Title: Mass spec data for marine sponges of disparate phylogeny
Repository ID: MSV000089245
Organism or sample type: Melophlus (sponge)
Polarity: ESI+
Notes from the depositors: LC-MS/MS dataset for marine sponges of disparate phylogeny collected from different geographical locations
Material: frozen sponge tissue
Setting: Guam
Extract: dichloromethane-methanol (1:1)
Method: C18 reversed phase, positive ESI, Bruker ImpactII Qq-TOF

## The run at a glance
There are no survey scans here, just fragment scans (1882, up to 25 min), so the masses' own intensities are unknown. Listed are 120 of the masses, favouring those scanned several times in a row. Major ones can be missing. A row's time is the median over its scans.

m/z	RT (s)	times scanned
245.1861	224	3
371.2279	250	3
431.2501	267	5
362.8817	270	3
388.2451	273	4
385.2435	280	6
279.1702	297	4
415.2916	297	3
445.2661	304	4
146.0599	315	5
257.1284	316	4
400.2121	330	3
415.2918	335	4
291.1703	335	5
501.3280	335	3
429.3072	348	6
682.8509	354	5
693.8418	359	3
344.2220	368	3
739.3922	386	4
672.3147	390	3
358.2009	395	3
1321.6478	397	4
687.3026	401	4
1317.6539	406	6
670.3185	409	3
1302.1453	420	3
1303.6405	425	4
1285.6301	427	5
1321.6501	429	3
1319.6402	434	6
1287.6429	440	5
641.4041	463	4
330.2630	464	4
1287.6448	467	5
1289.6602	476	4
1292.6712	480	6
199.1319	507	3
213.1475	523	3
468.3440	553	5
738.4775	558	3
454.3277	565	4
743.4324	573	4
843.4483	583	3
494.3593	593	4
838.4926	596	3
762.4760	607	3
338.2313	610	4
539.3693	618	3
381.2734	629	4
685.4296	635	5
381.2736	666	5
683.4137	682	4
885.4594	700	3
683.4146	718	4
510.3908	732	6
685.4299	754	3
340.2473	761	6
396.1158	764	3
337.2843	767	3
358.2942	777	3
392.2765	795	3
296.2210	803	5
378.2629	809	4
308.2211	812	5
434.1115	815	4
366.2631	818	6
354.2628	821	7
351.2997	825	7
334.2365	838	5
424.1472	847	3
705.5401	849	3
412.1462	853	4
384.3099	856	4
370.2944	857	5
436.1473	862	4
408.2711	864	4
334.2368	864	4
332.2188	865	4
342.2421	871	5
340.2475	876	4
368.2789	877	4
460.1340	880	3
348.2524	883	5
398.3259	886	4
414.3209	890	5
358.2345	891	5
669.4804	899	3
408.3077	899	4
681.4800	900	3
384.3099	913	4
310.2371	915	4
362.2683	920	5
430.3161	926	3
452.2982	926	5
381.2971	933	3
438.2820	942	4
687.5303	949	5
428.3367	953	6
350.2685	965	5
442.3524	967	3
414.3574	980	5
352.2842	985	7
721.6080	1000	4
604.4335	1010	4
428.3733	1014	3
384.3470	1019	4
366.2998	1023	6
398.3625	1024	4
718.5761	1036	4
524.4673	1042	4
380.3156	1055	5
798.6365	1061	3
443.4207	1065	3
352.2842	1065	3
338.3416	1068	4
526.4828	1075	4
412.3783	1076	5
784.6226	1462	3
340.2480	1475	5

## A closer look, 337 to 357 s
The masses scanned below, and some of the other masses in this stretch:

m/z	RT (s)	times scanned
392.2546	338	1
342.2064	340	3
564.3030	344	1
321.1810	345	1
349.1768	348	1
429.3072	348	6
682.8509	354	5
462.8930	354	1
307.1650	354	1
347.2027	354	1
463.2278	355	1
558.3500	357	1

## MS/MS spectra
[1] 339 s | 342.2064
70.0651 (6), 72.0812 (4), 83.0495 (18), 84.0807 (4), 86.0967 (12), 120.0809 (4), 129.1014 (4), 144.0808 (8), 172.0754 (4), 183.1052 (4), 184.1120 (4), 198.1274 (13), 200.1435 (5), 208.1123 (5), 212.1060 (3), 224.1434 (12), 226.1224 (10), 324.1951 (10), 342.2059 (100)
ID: Best ion formula, uncertain: C21H28NO3+. Estimated probability 0.63.
Peak formulas, by exact mass:
  70.0651 C4H8N+
  72.0812 C4H10N+
  83.0495 C5H7O+
  84.0807 C5H10N+
  86.0967 C5H12N+
  120.0809 C8H10N+
  144.0808 C10H10N+ loss of C11H18O3
  172.0754 C11H10NO+ loss of C10H18O2
  184.1120 C13H14N+ loss of C8H14O3
  198.1274 C14H16N+ loss of C7H12O3
  200.1435 C14H18N+ loss of C7H10O3
  208.1123 C15H14N+ loss of C6H14O3
  212.1060 C14H14NO+ loss of C7H14O2
  224.1434 C16H18N+ loss of C5H10O3
  226.1224 C15H16NO+ loss of C6H12O2
  324.1951 C21H26NO2+ loss of H2O
  342.2059 precursor

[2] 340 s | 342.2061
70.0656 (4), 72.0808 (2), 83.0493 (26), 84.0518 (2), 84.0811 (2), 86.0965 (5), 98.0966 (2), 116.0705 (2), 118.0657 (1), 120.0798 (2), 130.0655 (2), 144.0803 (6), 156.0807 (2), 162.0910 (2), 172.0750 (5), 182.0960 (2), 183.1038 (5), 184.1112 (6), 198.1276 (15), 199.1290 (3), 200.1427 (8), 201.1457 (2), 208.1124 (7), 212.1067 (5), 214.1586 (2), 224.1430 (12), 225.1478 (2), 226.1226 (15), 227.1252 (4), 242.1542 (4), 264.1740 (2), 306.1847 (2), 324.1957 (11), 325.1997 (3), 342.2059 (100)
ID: Best ion formula, uncertain: C21H28NO3+. Estimated probability 0.63.
Peak formulas, by exact mass:
  70.0656 C4H8N+
  72.0808 C4H10N+
  83.0493 C5H7O+
  84.0811 C5H10N+
  86.0965 C5H12N+
  98.0966 C6H12N+
  116.0705 C5H10NO2+
  118.0657 C8H8N+
  120.0798 C8H10N+
  130.0655 C9H8N+
  144.0803 C10H10N+ loss of C11H18O3
  156.0807 C11H10N+ loss of C10H18O3
  162.0910 C10H12NO+ loss of C11H16O2
  172.0750 C11H10NO+ loss of C10H18O2
  182.0960 C13H12N+ loss of C8H16O3
  183.1038 C13H13N+•
  184.1112 C13H14N+ loss of C8H14O3
  198.1276 C14H16N+ loss of C7H12O3
  200.1427 C14H18N+ loss of C7H10O3
  208.1124 C15H14N+ loss of C6H14O3
  212.1067 C14H14NO+ loss of C7H14O2
  214.1586 C15H20N+ loss of C6H8O3
  224.1430 C16H18N+ loss of C5H10O3
  226.1226 C15H16NO+ loss of C6H12O2
  242.1542 C16H20NO+ loss of C5H8O2
  264.1740 C19H22N+ loss of C2H6O3
  306.1847 C21H24NO+ loss of 2 H2O
  324.1957 C21H26NO2+ loss of H2O
  342.2059 precursor

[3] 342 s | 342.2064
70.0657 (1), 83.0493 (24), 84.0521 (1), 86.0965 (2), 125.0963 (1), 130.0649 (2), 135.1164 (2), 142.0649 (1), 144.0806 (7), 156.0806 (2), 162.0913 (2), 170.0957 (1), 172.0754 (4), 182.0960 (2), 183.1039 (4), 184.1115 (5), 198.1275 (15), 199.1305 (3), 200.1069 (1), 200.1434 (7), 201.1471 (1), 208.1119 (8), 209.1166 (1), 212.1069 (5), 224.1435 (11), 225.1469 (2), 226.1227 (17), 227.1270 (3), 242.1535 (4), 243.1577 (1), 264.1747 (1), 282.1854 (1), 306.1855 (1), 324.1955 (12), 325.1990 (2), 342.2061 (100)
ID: Best ion formula, uncertain: C21H28NO3+. Estimated probability 0.63.
Peak formulas, by exact mass:
  70.0657 C4H8N+
  83.0493 C5H7O+
  86.0965 C5H12N+
  130.0649 C9H8N+
  135.1164 C10H15+
  142.0649 C10H8N+
  144.0806 C10H10N+ loss of C11H18O3
  156.0806 C11H10N+ loss of C10H18O3
  162.0913 C10H12NO+ loss of C11H16O2
  170.0957 C12H12N+ loss of C9H16O3
  172.0754 C11H10NO+ loss of C10H18O2
  182.0960 C13H12N+ loss of C8H16O3
  183.1039 C13H13N+•
  184.1115 C13H14N+ loss of C8H14O3
  198.1275 C14H16N+ loss of C7H12O3
  200.1069 C13H14NO+ loss of C8H14O2
  200.1434 C14H18N+ loss of C7H10O3
  208.1119 C15H14N+ loss of C6H14O3
  212.1069 C14H14NO+ loss of C7H14O2
  224.1435 C16H18N+ loss of C5H10O3
  226.1227 C15H16NO+ loss of C6H12O2
  242.1535 C16H20NO+ loss of C5H8O2
  264.1747 C19H22N+ loss of C2H6O3
  282.1854 C19H24NO+ loss of C2H4O2
  306.1855 C21H24NO+ loss of 2 H2O
  324.1955 C21H26NO2+ loss of H2O
  342.2061 precursor

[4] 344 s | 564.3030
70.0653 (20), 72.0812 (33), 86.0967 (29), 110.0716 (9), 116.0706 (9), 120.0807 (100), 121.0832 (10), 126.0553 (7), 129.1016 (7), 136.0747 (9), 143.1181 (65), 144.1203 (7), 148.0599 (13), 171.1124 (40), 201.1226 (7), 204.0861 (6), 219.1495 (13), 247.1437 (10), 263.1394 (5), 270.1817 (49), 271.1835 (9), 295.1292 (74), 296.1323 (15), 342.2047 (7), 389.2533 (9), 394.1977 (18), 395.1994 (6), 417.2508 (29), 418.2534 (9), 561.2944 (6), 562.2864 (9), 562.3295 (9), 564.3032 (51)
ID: C27H42N5O8+; most likely C27H41N5O8 as [M+H]+. No structure assigned. Estimated probability 1.00. Likely class: Polypeptides.
Peak formulas, by exact mass:
  70.0653 C4H8N+
  72.0812 C4H10N+
  86.0967 C5H12N+
  110.0716 C5H8N3+
  116.0706 C5H10NO2+
  120.0807 C8H10N+
  126.0553 C6H8NO2+
  129.1016 C6H13N2O+
  136.0747 C8H10NO+
  143.1181 C7H15N2O+
  148.0599 C5H10NO4+
  171.1124 C8H15N2O2+
  201.1226 C9H17N2O3+
  219.1495 C13H19N2O+
  247.1437 C14H19N2O2+
  263.1394 C14H19N2O3+
  270.1817 C13H24N3O3+
  295.1292 C14H19N2O5+
  342.2047 C21H28NO3+
  564.3032 precursor

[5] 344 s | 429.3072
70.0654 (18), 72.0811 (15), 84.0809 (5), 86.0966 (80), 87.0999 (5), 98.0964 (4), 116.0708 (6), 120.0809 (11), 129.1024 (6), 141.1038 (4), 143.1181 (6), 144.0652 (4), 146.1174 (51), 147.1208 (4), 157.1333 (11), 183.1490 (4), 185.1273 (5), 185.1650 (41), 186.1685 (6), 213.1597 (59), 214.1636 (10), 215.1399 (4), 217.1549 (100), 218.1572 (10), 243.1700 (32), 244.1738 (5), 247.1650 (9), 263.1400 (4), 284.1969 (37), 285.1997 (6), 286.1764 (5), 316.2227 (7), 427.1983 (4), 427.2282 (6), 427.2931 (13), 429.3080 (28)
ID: C21H41N4O5+; most likely C21H40N4O5 as [M+H]+. No structure assigned. Estimated probability 0.90. Likely class: Polypeptides.
Peak formulas, by exact mass:
  70.0654 C4H8N+
  72.0811 C4H10N+
  84.0809 C5H10N+
  86.0966 C5H12N+
  116.0708 C5H10NO2+
  120.0809 C8H10N+
  129.1024 C6H13N2O+
  143.1181 C7H15N2O+
  146.1174 C7H16NO2+
  157.1333 C8H17N2O+
  183.1490 C10H19N2O+
  185.1273 C9H17N2O2+
  185.1650 C10H21N2O+
  213.1597 C11H21N2O2+
  217.1549 C10H21N2O3+
  243.1700 C12H23N2O3+ loss of C9H18N2O2
  247.1650 C11H23N2O4+ loss of C10H18N2O
  284.1969 C14H26N3O3+ loss of C7H15NO2
  286.1764 C13H24N3O4+ loss of C8H17NO
  316.2227 C15H30N3O4+ loss of C6H11NO
  429.3080 precursor

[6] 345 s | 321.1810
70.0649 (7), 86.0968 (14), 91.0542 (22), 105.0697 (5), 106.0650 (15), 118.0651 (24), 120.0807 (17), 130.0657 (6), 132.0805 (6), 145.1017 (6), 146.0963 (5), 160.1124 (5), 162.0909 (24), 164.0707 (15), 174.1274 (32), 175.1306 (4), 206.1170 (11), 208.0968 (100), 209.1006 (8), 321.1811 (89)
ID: Best ion formula, uncertain: C17H25N2O4+. Estimated probability 0.64.
Peak formulas, by exact mass:
  70.0649 C4H8N+
  86.0968 C5H12N+
  91.0542 C7H7+
  105.0697 C8H9+
  106.0650 C7H8N+
  118.0651 C8H8N+
  120.0807 C8H10N+
  130.0657 C9H8N+ loss of C8H17NO4
  132.0805 C9H10N+ loss of C8H15NO4
  145.1017 C11H13+ loss of C6H12N2O4
  146.0963 C10H12N+ loss of C7H13NO4
  160.1124 C11H14N+ loss of C6H11NO4
  162.0909 C10H12NO+ loss of C7H13NO3
  164.0707 C9H10NO2+ loss of C8H15NO2
  174.1274 C12H16N+ loss of C5H9NO4
  206.1170 C12H16NO2+ loss of C5H9NO2
  208.0968 C11H14NO3+ loss of C6H11NO
  321.1811 precursor

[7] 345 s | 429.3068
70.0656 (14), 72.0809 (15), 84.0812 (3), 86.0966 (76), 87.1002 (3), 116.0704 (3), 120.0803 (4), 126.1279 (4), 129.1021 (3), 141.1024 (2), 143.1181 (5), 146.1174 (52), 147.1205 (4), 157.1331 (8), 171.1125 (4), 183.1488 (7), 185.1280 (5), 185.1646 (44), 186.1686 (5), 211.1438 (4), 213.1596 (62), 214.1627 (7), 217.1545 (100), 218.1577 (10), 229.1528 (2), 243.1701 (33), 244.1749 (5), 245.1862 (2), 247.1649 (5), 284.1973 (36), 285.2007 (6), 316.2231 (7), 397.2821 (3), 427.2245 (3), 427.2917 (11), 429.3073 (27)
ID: C21H41N4O5+; most likely C21H40N4O5 as [M+H]+. No structure assigned. Estimated probability 0.91. Likely class: Polypeptides.
Peak formulas, by exact mass:
  70.0656 C4H8N+
  72.0809 C4H10N+
  86.0966 C5H12N+
  143.1181 C7H15N2O+
  146.1174 C7H16NO2+
  157.1331 C8H17N2O+
  171.1125 C8H15N2O2+
  183.1488 C10H19N2O+
  185.1280 C9H17N2O2+
  185.1646 C10H21N2O+
  213.1596 C11H21N2O2+
  217.1545 C10H21N2O3+
  243.1701 C12H23N2O3+ loss of C9H18N2O2
  247.1649 C11H23N2O4+ loss of C10H18N2O
  284.1973 C14H26N3O3+ loss of C7H15NO2
  316.2231 C15H30N3O4+ loss of C6H11NO
  429.3073 precursor

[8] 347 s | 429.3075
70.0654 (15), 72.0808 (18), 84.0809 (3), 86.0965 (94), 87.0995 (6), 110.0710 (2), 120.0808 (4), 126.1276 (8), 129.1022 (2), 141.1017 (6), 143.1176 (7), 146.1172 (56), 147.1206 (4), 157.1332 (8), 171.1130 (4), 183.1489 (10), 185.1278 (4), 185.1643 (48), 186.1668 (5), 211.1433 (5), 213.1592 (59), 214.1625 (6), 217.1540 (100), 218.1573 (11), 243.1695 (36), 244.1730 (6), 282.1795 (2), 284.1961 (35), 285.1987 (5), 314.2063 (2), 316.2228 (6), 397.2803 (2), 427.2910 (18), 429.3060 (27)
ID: C21H41N4O5+; most likely C21H40N4O5 as [M+H]+. No structure assigned. Estimated probability 0.91. Likely class: Polypeptides.
Peak formulas, by exact mass:
  70.0654 C4H8N+
  72.0808 C4H10N+
  86.0965 C5H12N+
  126.1276 C8H16N+
  141.1017 C7H13N2O+
  143.1176 C7H15N2O+
  146.1172 C7H16NO2+
  157.1332 C8H17N2O+
  183.1489 C10H19N2O+
  185.1643 C10H21N2O+
  211.1433 C11H19N2O2+
  213.1592 C11H21N2O2+
  217.1540 C10H21N2O3+
  243.1695 C12H23N2O3+ loss of C9H18N2O2
  284.1961 C14H26N3O3+ loss of C7H15NO2
  316.2228 C15H30N3O4+ loss of C6H11NO
  429.3060 precursor

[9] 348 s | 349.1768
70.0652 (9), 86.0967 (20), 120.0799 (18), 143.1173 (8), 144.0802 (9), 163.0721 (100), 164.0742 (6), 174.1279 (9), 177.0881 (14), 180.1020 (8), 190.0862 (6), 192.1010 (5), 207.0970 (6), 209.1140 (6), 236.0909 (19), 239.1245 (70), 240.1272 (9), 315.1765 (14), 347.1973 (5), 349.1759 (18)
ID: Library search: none. No confident formula. By mass alone: 174.1279 C12H16N+, 144.0802 C10H10N+, 120.0799 C8H10N+, 86.0967 C5H12N+, 70.0652 C4H8N+.

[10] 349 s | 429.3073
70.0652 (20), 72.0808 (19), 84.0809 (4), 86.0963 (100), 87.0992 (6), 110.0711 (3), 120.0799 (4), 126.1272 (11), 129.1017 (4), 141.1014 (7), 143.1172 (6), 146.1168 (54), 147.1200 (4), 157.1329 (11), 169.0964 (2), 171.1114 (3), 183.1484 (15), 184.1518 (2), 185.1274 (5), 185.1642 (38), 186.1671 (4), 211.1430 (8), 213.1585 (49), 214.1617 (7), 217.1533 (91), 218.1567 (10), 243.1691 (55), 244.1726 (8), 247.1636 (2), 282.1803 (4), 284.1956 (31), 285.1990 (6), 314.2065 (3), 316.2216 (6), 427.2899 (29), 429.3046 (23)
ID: C21H41N4O5+; most likely C21H40N4O5 as [M+H]+. No structure assigned. Estimated probability 0.91. Likely class: Polypeptides.
Peak formulas, by exact mass:
  70.0652 C4H8N+
  72.0808 C4H10N+
  86.0963 C5H12N+
  126.1272 C8H16N+
  141.1014 C7H13N2O+
  143.1172 C7H15N2O+
  146.1168 C7H16NO2+
  157.1329 C8H17N2O+
  183.1484 C10H19N2O+
  185.1274 C9H17N2O2+
  185.1642 C10H21N2O+
  211.1430 C11H19N2O2+
  213.1585 C11H21N2O2+
  217.1533 C10H21N2O3+
  243.1691 C12H23N2O3+ loss of C9H18N2O2
  282.1803 C14H24N3O3+ loss of C7H17NO2
  284.1956 C14H26N3O3+ loss of C7H15NO2
  316.2216 C15H30N3O4+ loss of C6H11NO
  429.3046 precursor

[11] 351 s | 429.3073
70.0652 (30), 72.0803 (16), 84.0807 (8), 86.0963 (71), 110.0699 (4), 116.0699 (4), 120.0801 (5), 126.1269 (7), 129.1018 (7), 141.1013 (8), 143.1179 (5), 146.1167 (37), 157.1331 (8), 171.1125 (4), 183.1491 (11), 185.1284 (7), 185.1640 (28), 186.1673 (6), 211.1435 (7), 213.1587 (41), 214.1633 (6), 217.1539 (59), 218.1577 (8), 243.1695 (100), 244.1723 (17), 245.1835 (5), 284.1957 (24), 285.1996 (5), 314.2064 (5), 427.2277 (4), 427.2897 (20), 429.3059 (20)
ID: C21H41N4O5+; most likely C21H40N4O5 as [M+H]+. No structure assigned. Estimated probability 0.90. Likely class: Polypeptides.
Peak formulas, by exact mass:
  70.0652 C4H8N+
  72.0803 C4H10N+
  84.0807 C5H10N+
  86.0963 C5H12N+
  110.0699 C5H8N3+
  116.0699 C5H10NO2+
  120.0801 C8H10N+
  126.1269 C8H16N+
  129.1018 C6H13N2O+
  141.1013 C7H13N2O+
  143.1179 C7H15N2O+
  146.1167 C7H16NO2+
  157.1331 C8H17N2O+
  183.1491 C10H19N2O+
  185.1284 C9H17N2O2+
  185.1640 C10H21N2O+
  211.1435 C11H19N2O2+
  213.1587 C11H21N2O2+
  217.1539 C10H21N2O3+
  243.1695 C12H23N2O3+ loss of C9H18N2O2
  284.1957 C14H26N3O3+ loss of C7H15NO2
  314.2064 C15H28N3O4+ loss of C6H13NO
  429.3059 precursor

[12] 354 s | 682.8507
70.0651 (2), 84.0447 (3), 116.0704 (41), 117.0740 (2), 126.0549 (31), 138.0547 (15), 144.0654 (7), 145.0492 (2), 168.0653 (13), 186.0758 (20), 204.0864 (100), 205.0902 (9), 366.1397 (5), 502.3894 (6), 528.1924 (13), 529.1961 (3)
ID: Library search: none. No confident formula. By mass alone: 144.0654 C6H10NO3+, 116.0704 C5H10NO2+.

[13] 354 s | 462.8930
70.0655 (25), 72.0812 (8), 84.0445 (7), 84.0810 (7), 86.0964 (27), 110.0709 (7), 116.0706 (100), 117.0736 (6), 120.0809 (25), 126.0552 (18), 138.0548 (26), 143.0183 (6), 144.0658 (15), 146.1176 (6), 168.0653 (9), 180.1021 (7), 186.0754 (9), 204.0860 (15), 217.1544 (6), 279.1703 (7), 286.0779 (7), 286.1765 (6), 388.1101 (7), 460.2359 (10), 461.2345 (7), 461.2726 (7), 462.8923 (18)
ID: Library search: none. No confident formula. By mass alone: 146.1176 C7H16NO2+, 144.0658 C6H10NO3+, 126.0552 C6H8NO2+, 120.0809 C8H10N+, 116.0706 C5H10NO2+, 86.0964 C5H12N+, 84.0810 C5H10N+, 84.0445 C4H6NO+, 72.0812 C4H10N+, 70.0655 C4H8N+.

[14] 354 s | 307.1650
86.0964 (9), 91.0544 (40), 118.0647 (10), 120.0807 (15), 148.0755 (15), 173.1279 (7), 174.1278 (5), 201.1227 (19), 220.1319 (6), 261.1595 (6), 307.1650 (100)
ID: C16H23N2O4+; most likely C16H22N2O4 as [M+H]+. No structure assigned. Estimated probability 0.89. Likely class: Carboxylic acids and derivatives.
Peak formulas, by exact mass:
  86.0964 C5H12N+
  91.0544 C7H7+
  118.0647 C8H8N+ loss of C8H15NO4
  120.0807 C8H10N+ loss of C8H13NO4
  148.0755 C9H10NO+ loss of C7H13NO3
  173.1279 C8H17N2O2+ loss of C8H6O2
  174.1278 C12H16N+ loss of C4H7NO4
  201.1227 C9H17N2O3+ loss of C7H6O
  220.1319 C13H18NO2+ loss of C3H5NO2
  261.1595 C15H21N2O2+ loss of CH2O2
  307.1650 precursor

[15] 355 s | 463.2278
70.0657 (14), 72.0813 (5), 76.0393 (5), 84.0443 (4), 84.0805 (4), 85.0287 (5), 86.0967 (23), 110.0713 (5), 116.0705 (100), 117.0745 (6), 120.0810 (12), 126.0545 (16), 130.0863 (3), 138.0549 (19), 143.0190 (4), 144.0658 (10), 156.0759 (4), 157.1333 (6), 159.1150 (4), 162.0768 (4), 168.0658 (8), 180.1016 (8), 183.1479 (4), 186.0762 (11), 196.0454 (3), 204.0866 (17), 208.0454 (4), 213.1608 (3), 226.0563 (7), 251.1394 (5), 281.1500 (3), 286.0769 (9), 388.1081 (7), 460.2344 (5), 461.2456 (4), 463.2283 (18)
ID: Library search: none. Tentative formulas, best first: C20H35N2O10+ 0.16. By mass alone: 168.0658 C8H10NO3+, 144.0658 C6H10NO3+, 120.0810 C8H10N+, 116.0705 C5H10NO2+, 86.0967 C5H12N+, 72.0813 C4H10N+, 70.0657 C4H8N+.

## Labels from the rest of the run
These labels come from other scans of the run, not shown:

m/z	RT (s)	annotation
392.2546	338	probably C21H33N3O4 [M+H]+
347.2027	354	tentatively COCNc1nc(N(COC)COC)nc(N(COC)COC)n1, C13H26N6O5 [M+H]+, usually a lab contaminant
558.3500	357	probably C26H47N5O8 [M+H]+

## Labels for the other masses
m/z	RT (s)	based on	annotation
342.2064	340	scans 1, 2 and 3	tentatively C21H28NO3+
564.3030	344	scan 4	probably C27H41N5O8 [M+H]+
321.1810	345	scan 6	tentatively C17H25N2O4+
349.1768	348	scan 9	unlabelled
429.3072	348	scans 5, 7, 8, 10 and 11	probably C21H40N4O5 [M+H]+
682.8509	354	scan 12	unlabelled
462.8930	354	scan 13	unlabelled
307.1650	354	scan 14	probably C16H22N2O4 [M+H]+
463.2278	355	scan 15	unlabelled